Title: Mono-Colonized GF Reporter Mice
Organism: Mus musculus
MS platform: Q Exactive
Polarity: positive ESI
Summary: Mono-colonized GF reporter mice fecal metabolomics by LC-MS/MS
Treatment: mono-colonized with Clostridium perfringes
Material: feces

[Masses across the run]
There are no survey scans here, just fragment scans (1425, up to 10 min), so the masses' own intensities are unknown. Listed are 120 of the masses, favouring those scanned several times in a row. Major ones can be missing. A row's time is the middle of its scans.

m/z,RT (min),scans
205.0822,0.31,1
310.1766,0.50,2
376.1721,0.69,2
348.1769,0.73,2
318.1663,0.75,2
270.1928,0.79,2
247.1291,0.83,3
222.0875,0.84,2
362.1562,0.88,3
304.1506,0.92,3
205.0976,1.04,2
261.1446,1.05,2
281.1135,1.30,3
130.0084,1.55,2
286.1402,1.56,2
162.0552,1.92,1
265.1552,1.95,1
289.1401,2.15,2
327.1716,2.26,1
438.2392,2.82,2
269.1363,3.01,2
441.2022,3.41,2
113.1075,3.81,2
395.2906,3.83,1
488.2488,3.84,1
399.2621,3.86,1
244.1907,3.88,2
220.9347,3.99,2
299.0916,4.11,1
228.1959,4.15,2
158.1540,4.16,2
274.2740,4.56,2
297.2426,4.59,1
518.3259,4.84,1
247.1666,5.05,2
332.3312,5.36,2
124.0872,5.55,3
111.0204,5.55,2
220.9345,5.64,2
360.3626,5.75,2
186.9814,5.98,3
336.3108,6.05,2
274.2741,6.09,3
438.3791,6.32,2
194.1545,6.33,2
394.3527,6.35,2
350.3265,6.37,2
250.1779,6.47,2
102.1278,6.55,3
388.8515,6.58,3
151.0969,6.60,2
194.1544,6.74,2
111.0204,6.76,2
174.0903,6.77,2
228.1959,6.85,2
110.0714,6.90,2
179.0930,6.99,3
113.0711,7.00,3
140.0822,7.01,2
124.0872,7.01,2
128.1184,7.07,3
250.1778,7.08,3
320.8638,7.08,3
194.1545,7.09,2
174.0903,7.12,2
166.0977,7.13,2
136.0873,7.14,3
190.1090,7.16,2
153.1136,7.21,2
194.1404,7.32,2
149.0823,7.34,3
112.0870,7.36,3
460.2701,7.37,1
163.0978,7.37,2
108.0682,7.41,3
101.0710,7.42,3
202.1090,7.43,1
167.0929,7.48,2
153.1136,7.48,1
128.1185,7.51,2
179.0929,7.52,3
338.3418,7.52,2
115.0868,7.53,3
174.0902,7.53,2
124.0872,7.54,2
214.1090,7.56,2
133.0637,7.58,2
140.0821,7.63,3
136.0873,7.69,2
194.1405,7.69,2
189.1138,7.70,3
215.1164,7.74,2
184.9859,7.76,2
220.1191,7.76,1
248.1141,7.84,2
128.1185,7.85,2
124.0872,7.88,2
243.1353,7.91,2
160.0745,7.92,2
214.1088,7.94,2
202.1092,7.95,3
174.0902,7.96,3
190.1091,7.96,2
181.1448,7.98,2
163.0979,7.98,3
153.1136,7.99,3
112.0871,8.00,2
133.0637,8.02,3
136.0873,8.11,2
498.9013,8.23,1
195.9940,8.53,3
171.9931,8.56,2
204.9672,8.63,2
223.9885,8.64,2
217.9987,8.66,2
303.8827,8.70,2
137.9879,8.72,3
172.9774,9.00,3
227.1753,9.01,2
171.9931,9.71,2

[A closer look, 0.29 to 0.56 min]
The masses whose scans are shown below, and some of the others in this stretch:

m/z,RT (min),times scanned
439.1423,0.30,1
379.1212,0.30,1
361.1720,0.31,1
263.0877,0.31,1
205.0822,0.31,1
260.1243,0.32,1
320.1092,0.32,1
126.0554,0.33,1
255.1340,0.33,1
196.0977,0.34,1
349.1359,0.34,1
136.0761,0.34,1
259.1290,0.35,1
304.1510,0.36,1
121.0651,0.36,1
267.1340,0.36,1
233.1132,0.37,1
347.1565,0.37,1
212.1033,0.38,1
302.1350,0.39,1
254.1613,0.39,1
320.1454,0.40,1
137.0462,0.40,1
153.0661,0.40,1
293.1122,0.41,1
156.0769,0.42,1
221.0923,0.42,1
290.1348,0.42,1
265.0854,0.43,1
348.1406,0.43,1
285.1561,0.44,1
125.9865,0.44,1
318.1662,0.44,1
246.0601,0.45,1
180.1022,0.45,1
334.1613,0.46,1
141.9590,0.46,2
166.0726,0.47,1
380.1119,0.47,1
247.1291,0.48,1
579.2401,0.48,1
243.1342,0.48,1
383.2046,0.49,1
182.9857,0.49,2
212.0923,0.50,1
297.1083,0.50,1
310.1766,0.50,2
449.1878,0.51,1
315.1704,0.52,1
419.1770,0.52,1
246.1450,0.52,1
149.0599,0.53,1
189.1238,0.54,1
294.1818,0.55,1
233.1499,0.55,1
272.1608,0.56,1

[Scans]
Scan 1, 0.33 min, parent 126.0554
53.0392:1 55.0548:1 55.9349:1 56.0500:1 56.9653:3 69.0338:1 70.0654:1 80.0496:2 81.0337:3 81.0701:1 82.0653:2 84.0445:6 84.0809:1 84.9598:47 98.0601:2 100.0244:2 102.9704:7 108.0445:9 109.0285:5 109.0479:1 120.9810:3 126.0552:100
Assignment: Ion formula C6H8NO2+; adduct and structure open.

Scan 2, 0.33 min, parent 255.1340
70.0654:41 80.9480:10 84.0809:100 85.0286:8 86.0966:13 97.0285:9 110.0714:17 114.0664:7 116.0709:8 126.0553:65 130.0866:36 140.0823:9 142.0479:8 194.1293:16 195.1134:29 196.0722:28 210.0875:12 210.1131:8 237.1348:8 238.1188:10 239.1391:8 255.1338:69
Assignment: Likely formula C12H18N2O4 ([M+H]+, ion C12H19N2O4+). (p = 0.89). Class: Carboxylic acids and derivatives. A better scan would help confirm this.
Peak formulas, by exact mass: 255.1338 = C12H19N2O4+ precursor; 210.1131 = C11H16NO3+ (loss of CH3NO); 195.1134 = C10H15N2O2+ (loss of C2H4O2); 130.0866 = C6H12NO2+; 126.0553 = C6H8NO2+; 116.0709 = C5H10NO2+; 97.0285 = C5H5O2+; 86.0966 = C5H12N+; 85.0286 = C4H5O2+; 84.0809 = C5H10N+; 70.0654 = C4H8N+

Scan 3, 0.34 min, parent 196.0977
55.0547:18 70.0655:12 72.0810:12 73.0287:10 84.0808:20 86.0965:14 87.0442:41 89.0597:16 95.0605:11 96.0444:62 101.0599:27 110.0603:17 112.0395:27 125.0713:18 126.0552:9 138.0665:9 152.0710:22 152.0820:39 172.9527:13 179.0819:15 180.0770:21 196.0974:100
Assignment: Likely formula C10H13NO3 ([M+H]+, ion C10H14NO3+). (p = 0.83).
Peak formulas, by exact mass: 196.0974 = C10H14NO3+ precursor; 152.0710 = C8H10NO2+ (loss of C2H4O); 126.0552 = C6H8NO2+ (loss of C4H6O); 112.0395 = C5H6NO2+ (loss of C5H8O); 110.0603 = C6H8NO+ (loss of C4H6O2); 101.0599 = C5H9O2+ (loss of C5H5NO); 96.0444 = C5H6NO+; 89.0597 = C4H9O2+; 87.0442 = C4H7O2+; 84.0808 = C5H10N+; 73.0287 = C3H5O2+; 72.0810 = C4H10N+; 70.0655 = C4H8N+; 55.0547 = C4H7+

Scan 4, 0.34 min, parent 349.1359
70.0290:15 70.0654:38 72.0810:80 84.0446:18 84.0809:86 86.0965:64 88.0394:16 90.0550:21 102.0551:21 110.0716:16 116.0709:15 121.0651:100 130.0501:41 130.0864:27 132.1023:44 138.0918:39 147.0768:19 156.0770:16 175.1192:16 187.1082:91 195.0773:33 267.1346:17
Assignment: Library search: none. Ranked ion formulas (unconfirmed): C12H21N4O8+ 0.44. Small ions: 156.0770 C6H10N3O2+, 147.0768 C5H11N2O3+, 138.0918 C8H12NO+, 132.1023 C6H14NO2+, 130.0864 C6H12NO2+, 130.0501 C5H8NO3+, 121.0651 C8H9O+, 116.0709 C5H10NO2+, 110.0716 C5H8N3+, 102.0551 C4H8NO2+, 90.0550 C3H8NO2+, 88.0394 C3H6NO2+, 86.0965 C5H12N+, 84.0809 C5H10N+, 84.0446 C4H6NO+, 72.0810 C4H10N+, 70.0654 C4H8N+, 70.0290 C3H4NO+. Possible markers: 110.0716 (histidine immonium), 86.0965 (leucine or isoleucine immonium), 84.0809 (lysine or pipecolate immonium).

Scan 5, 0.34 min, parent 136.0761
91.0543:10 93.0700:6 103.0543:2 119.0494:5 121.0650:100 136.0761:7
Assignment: Ion formula C8H10NO+; adduct and structure open. Possibly formed in the source.

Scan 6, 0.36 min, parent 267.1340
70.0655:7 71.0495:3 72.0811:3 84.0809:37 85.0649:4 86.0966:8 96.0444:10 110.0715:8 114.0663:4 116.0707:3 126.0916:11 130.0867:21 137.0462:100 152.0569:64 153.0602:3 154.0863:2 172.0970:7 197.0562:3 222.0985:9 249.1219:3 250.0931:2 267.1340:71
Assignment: Ion formula C13H19N2O4+; adduct and structure open. A better scan would help confirm this.

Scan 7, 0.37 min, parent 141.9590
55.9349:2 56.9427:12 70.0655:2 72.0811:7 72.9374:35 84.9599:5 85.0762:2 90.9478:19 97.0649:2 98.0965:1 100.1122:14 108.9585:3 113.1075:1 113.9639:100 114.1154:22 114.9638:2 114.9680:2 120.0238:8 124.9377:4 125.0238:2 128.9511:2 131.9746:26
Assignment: Reads as inorganic or metal-containing ion. (p = 0.80)

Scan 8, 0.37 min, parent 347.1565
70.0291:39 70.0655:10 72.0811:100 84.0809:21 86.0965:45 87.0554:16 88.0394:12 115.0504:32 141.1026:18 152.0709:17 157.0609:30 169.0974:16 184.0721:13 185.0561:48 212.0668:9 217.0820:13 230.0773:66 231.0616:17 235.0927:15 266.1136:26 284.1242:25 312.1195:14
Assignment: Likely formula C13H22N4O7 ([M+H]+, ion C13H23N4O7+). (p = 0.90).
Chance of each structure for C13H22N4O7 [M+H]+: Asp-Asn-Val, CC(C)C(NC(=O)C(CC(N)=O)NC(=O)C(N)CC(=O)O)C(=O)O 0.07; Asn-Asp-Val, CC(C)C(NC(=O)C(CC(=O)O)NC(=O)C(N)CC(N)=O)C(=O)O 0.06; none of these 0.87
Peak formulas, by exact mass: 312.1195 = C13H18N3O6+ (loss of H2O + NH3); 284.1242 = C12H18N3O5+ (loss of CH5NO2); 266.1136 = C12H16N3O4+; 235.0927 = C8H15N2O6+; 231.0616 = C8H11N2O6+; 230.0773 = C8H12N3O5+; 217.0820 = C8H13N2O5+; 212.0668 = C8H10N3O4+; 185.0561 = C7H9N2O4+; 169.0974 = C8H13N2O2+; 157.0609 = C6H9N2O3+; 152.0709 = C8H10NO2+; 141.1026 = C7H13N2O+; 115.0504 = C4H7N2O2+; 88.0394 = C3H6NO2+; 87.0554 = C3H7N2O+; 86.0965 = C5H12N+; 84.0809 = C5H10N+; 72.0811 = C4H10N+; 70.0655 = C4H8N+; 70.0291 = C3H4NO+

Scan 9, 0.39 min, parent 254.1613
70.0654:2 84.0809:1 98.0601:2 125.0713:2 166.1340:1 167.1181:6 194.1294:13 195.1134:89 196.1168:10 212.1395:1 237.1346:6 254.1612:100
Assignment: Tentatively Verpacamide A, NC(N)=NCCCC1NC(=O)C2CCCN2C1=O or a related isomer (C11H19N5O2, [M+H]+). (p = 0.60). Class: Carboxylic acids and derivatives.
Peak formulas, by exact mass: 254.1612 = C11H20N5O2+ precursor; 237.1346 = C11H17N4O2+ (loss of NH3); 195.1134 = C10H15N2O2+ (loss of CH5N3); 194.1294 = C10H16N3O+ (loss of CH4N2O); 167.1181 = C9H15N2O+ (loss of C2H5N3O)

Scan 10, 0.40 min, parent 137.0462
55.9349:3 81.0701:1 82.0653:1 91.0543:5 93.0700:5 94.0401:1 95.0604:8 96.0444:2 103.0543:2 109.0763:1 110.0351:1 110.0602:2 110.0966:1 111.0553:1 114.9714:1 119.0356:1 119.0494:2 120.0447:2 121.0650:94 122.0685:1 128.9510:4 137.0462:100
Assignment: Tentative composition C5H5N4O+.

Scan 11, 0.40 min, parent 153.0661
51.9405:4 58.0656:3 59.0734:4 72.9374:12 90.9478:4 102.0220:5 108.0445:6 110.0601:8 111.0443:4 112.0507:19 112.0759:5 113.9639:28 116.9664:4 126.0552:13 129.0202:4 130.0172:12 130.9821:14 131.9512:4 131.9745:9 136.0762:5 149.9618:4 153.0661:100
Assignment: Ion formula C7H9N2O2+; adduct and structure open. Possibly formed in the source.

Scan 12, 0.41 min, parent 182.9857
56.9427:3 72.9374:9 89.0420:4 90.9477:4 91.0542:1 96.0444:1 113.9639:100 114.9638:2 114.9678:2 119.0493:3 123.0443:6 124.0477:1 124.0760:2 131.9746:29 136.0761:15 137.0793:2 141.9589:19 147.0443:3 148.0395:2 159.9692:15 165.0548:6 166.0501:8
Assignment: Probably not a sample metabolite as such: iron adduct ion, FeC5H7N2O2+. (p = 0.77)

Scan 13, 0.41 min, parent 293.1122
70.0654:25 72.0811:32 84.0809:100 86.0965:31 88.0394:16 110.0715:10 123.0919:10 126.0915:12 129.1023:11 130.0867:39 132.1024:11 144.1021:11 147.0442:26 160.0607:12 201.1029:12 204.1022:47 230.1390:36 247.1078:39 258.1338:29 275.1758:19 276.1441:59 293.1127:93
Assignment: Tentative composition C14H17N2O5+. A better scan would help confirm this. (p = 0.78).
Peak formulas, by exact mass: 293.1127 = C14H17N2O5+ precursor; 247.1078 = C13H15N2O3+ (loss of CH2O2); 204.1022 = C12H14NO2+ (loss of C2H3NO3); 201.1029 = C12H13N2O+ (loss of C2H4O4); 160.0607 = C6H10NO4+; 147.0442 = C9H7O2+; 130.0867 = C6H12NO2+; 129.1023 = C6H13N2O+; 126.0915 = C7H12NO+; 123.0919 = C7H11N2+; 88.0394 = C3H6NO2+; 86.0965 = C5H12N+; 84.0809 = C5H10N+; 72.0811 = C4H10N+; 70.0654 = C4H8N+

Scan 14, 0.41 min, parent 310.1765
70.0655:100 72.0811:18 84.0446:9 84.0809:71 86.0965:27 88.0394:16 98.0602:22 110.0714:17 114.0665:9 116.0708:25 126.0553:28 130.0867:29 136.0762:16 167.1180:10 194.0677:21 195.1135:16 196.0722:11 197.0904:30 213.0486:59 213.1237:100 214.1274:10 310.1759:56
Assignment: Tentatively Pro-Pro-Pro, O=C(O)C1CCCN1C(=O)C1CCCN1C(=O)C1CCCN1 or a related isomer (C15H23N3O4, [M+H]+). (p = 0.67). Class: Polypeptides.
Peak formulas, by exact mass: 310.1759 = C15H24N3O4+ precursor; 213.1237 = C10H17N2O3+ (loss of C5H7NO); 196.0722 = C8H10N3O3+; 195.1135 = C10H15N2O2+; 167.1180 = C9H15N2O+; 136.0762 = C8H10NO+; 130.0867 = C6H12NO2+; 126.0553 = C6H8NO2+; 116.0708 = C5H10NO2+; 114.0665 = C4H8N3O+; 110.0714 = C5H8N3+; 98.0602 = C5H8NO+; 88.0394 = C3H6NO2+; 86.0965 = C5H12N+; 84.0809 = C5H10N+; 84.0446 = C4H6NO+; 72.0811 = C4H10N+; 70.0655 = C4H8N+

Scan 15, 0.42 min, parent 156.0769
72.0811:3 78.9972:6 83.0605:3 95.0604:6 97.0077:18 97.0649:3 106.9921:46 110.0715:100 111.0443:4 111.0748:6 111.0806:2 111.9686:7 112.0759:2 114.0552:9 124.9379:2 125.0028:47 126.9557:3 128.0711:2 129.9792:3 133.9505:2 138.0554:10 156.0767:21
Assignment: [M+H]+ of C6H9N3O2, probably histidine, NC(Cc1c[nH]cn1)C(=O)O.

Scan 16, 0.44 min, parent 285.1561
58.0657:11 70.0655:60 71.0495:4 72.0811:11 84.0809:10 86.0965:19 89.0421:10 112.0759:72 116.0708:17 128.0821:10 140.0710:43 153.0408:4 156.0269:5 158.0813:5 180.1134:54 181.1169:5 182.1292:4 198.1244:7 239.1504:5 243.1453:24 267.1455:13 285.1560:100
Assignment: Likely formula C12H20N4O4 ([M+H]+, ion C12H21N4O4+). (p = 0.83). Class: Carboxylic acids and derivatives.
Peak formulas, by exact mass: 285.1560 = C12H21N4O4+ precursor; 267.1455 = C12H19N4O3+ (loss of H2O); 243.1453 = C10H19N4O3+ (loss of C2H2O); 239.1504 = C11H19N4O2+ (loss of CH2O2); 198.1244 = C9H16N3O2+ (loss of C3H5NO2); 182.1292 = C9H16N3O+; 180.1134 = C9H14N3O+; 158.0813 = C7H12NO3+; 153.0408 = C5H5N4O2+; 140.0710 = C7H10NO2+; 128.0821 = C5H10N3O+; 116.0708 = C5H10NO2+; 112.0759 = C6H10NO+; 86.0965 = C5H12N+; 84.0809 = C5H10N+; 72.0811 = C4H10N+; 71.0495 = C4H7O+; 70.0655 = C4H8N+; 58.0657 = C3H8N+

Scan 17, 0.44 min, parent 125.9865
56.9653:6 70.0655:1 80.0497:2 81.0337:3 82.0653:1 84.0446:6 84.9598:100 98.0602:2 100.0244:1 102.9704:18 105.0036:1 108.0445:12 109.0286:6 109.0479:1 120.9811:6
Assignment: Probably not a sample metabolite as such: calcium adduct ion, CaC3H4NO2+. (p = 0.65)

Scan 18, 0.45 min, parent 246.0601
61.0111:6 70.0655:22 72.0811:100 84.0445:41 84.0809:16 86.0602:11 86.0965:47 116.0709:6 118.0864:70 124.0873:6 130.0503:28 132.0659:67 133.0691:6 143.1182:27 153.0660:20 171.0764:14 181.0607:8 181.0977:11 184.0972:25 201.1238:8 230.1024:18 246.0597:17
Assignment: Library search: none. Ranked ion formulas (unconfirmed): C9H12NO7+ 0.16. Small ions: 153.0660 C7H9N2O2+, 132.0659 C5H10NO3+, 130.0503 C5H8NO3+, 118.0864 C5H12NO2+, 116.0709 C5H10NO2+, 86.0602 C4H8NO+, 84.0809 C5H10N+, 84.0445 C4H6NO+, 72.0811 C4H10N+, 70.0655 C4H8N+. Possible markers: 84.0809 (lysine or pipecolate immonium), 84.0445 (glutamate or glutamine fragment), 70.0655 (proline immonium).

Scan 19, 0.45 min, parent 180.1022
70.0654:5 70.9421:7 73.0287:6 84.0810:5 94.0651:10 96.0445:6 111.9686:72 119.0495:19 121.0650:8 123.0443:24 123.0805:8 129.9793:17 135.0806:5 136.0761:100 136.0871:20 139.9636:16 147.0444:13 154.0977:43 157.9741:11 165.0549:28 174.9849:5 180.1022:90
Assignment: Ion formula C10H14NO2+; adduct and structure open. Possibly formed in the source.

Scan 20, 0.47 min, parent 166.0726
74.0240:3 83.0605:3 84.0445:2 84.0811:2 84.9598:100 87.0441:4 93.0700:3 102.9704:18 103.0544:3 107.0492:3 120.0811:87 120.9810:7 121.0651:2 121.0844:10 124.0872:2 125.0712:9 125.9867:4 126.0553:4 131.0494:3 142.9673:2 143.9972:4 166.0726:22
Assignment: Tentative composition C6H8N5O+. The call may need more than this one scan. Some main peaks are unassigned, so the spectrum may be mixed.

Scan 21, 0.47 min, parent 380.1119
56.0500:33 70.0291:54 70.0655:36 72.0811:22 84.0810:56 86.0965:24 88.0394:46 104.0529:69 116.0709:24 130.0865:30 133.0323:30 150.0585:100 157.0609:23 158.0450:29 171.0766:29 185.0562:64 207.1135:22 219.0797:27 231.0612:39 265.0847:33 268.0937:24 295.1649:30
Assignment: Tentatively Met-Asp-Asp, CSCCC(N)C(=O)NC(CC(=O)O)C(=O)NC(CC(=O)O)C(=O)O or a related isomer (C13H21N3O8S, [M+H]+). (p = 0.51).
Peak formulas, by exact mass: 268.0937 = C11H14N3O5+; 265.0847 = C9H17N2O5S+; 231.0612 = C8H11N2O6+; 219.0797 = C8H15N2O3S+; 207.1135 = C11H15N2O2+; 185.0562 = C7H9N2O4+; 171.0766 = C7H11N2O3+; 158.0450 = C6H8NO4+; 157.0609 = C6H9N2O3+; 150.0585 = C5H12NO2S+; 133.0323 = C5H9O2S+; 130.0865 = C6H12NO2+; 116.0709 = C5H10NO2+; 104.0529 = C4H10NS+; 88.0394 = C3H6NO2+; 86.0965 = C5H12N+; 84.0810 = C5H10N+; 72.0811 = C4H10N+; 70.0655 = C4H8N+; 70.0291 = C3H4NO+; 56.0500 = C3H6N+

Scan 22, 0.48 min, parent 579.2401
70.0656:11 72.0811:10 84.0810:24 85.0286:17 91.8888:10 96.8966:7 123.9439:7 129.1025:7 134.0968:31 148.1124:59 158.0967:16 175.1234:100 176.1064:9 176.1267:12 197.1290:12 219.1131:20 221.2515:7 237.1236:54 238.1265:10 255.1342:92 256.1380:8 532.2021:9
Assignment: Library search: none. No formula scored well. Neutral losses: C12H20O10 to 255.1342. Small ions: 158.0967 C11H12N+, 148.1124 C10H14N+, 134.0968 C9H12N+, 129.1025 C6H13N2O+, 85.0286 C4H5O2+, 84.0810 C5H10N+, 72.0811 C4H10N+, 70.0656 C4H8N+. Possible markers: 84.0810 (lysine or pipecolate immonium).

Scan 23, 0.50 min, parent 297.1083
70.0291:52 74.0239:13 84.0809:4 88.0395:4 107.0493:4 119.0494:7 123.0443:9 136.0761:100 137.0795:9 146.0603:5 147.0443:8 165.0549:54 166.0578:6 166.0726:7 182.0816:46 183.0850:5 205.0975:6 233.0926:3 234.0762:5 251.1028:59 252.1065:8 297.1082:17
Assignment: [M+H]+ of C13H16N2O6; best candidate, uncertain: NC(CC(=O)NC(Cc1ccc(O)cc1)C(=O)O)C(=O)O. (p = 0.62).
Chance of each structure for C13H16N2O6 [M+H]+: NC(CC(=O)NC(Cc1ccc(O)cc1)C(=O)O)C(=O)O 0.62; Aspartyltyrosine, NC(CC(=O)O)C(=O)NC(Cc1ccc(O)cc1)C(=O)O 0.09; none of these 0.29
Peak formulas, by exact mass: 297.1082 = C13H17N2O6+ precursor; 251.1028 = C12H15N2O4+ (loss of CH2O2); 234.0762 = C12H12NO4+ (loss of CH5NO2); 205.0975 = C11H13N2O2+ (loss of C2H4O4); 182.0816 = C9H12NO3+; 165.0549 = C9H9O3+; 147.0443 = C9H7O2+; 146.0603 = C9H8NO+; 136.0761 = C8H10NO+; 123.0443 = C7H7O2+; 119.0494 = C8H7O+; 74.0239 = C2H4NO2+; 70.0291 = C3H4NO+

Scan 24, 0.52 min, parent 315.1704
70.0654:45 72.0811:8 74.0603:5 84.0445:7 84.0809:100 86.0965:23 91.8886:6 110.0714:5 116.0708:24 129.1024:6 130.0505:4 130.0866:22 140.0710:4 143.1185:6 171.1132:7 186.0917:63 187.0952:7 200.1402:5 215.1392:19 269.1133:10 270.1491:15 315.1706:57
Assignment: Tentative composition C18H23N2O3+. The call may need more than this one scan. (p = 0.65).
Peak formulas, by exact mass: 315.1706 = C18H23N2O3+ precursor; 270.1491 = C17H20NO2+ (loss of CH3NO); 215.1392 = C10H19N2O3+; 186.0917 = C12H12NO+; 171.1132 = C8H15N2O2+; 143.1185 = C7H15N2O+; 140.0710 = C7H10NO2+; 130.0866 = C6H12NO2+; 130.0505 = C5H8NO3+; 129.1024 = C6H13N2O+; 116.0708 = C5H10NO2+; 86.0965 = C5H12N+; 84.0809 = C5H10N+; 84.0445 = C4H6NO+; 74.0603 = C3H8NO+; 72.0811 = C4H10N+; 70.0654 = C4H8N+

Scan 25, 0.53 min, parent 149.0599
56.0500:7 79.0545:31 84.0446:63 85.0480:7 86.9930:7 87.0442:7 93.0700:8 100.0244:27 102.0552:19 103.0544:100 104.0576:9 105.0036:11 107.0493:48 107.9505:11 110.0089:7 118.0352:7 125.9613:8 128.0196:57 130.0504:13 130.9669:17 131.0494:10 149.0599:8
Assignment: Likely formula C9H8O2 ([M+H]+, ion C9H9O2+). Some main peaks are unassigned, so the spectrum may be mixed.

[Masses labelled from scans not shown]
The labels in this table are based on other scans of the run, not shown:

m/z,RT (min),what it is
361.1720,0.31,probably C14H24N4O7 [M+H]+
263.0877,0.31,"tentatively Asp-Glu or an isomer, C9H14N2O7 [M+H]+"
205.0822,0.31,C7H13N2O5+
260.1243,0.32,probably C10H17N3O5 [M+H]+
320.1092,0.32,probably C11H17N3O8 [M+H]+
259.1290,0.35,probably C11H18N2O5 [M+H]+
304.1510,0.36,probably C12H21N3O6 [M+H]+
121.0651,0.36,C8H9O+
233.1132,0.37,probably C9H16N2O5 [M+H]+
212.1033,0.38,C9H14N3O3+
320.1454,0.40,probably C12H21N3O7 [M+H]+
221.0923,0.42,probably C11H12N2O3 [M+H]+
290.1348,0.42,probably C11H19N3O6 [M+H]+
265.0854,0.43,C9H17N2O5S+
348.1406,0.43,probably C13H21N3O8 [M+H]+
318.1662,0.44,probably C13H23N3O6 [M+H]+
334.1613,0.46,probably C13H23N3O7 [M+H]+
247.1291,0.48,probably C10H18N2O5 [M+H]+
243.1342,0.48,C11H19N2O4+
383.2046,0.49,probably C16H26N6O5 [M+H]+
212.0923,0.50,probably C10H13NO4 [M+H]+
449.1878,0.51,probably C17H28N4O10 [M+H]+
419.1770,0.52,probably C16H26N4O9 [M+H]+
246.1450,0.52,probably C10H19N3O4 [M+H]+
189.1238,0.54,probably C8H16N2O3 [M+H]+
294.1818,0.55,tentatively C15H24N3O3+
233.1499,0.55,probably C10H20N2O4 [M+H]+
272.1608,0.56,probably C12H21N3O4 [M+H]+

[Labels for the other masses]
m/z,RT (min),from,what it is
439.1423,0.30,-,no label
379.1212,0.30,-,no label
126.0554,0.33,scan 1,probably C6H8NO2+
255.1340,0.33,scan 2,probably C12H18N2O4 [M+H]+
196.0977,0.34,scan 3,probably C10H13NO3 [M+H]+
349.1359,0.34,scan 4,no label
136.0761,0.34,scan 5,probably C8H10NO+
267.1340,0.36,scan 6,probably C13H19N2O4+
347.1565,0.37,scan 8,probably C13H22N4O7 [M+H]+
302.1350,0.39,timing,probably [M+H-H2O]+ of the molecule that gives 320.1454 (C12H21N3O7)
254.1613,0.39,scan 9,"tentatively Verpacamide A or an isomer, C11H19N5O2 [M+H]+"
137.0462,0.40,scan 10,tentatively C5H5N4O+
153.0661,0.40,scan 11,probably C7H9N2O2+
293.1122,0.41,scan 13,tentatively C14H17N2O5+
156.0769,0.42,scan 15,"likely histidine, C6H9N3O2 [M+H]+"
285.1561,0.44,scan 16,probably C12H20N4O4 [M+H]+
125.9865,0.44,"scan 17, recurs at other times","probably a calcium adduct ion (perhaps background, or a peak's tail)"
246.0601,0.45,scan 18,no label
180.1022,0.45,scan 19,probably C10H14NO2+
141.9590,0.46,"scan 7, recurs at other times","probably an inorganic or metal-containing ion (perhaps background, or a peak's tail)"
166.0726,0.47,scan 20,tentatively C6H8N5O+ (the spectrum may be mixed)
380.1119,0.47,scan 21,"tentatively Met-Asp-Asp or an isomer, C13H21N3O8S [M+H]+"
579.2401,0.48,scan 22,no label
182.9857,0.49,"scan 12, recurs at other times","probably an iron adduct ion (perhaps background, or a peak's tail)"
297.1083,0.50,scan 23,"tentatively NC(CC(=O)NC(Cc1ccc(O)cc1)C(=O)O)C(=O)O, C13H16N2O6 [M+H]+"
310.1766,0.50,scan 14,"tentatively Pro-Pro-Pro or an isomer, C15H23N3O4 [M+H]+"
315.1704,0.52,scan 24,tentatively C18H23N2O3+
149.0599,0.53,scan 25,probably C9H8O2 [M+H]+ (the spectrum may be mixed)

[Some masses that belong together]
- At 0.40 min, 2 masses probably come from one molecule, C12H21N3O7: 320.1454 [M+H]+ and 302.1350 [M+H-H2O]+.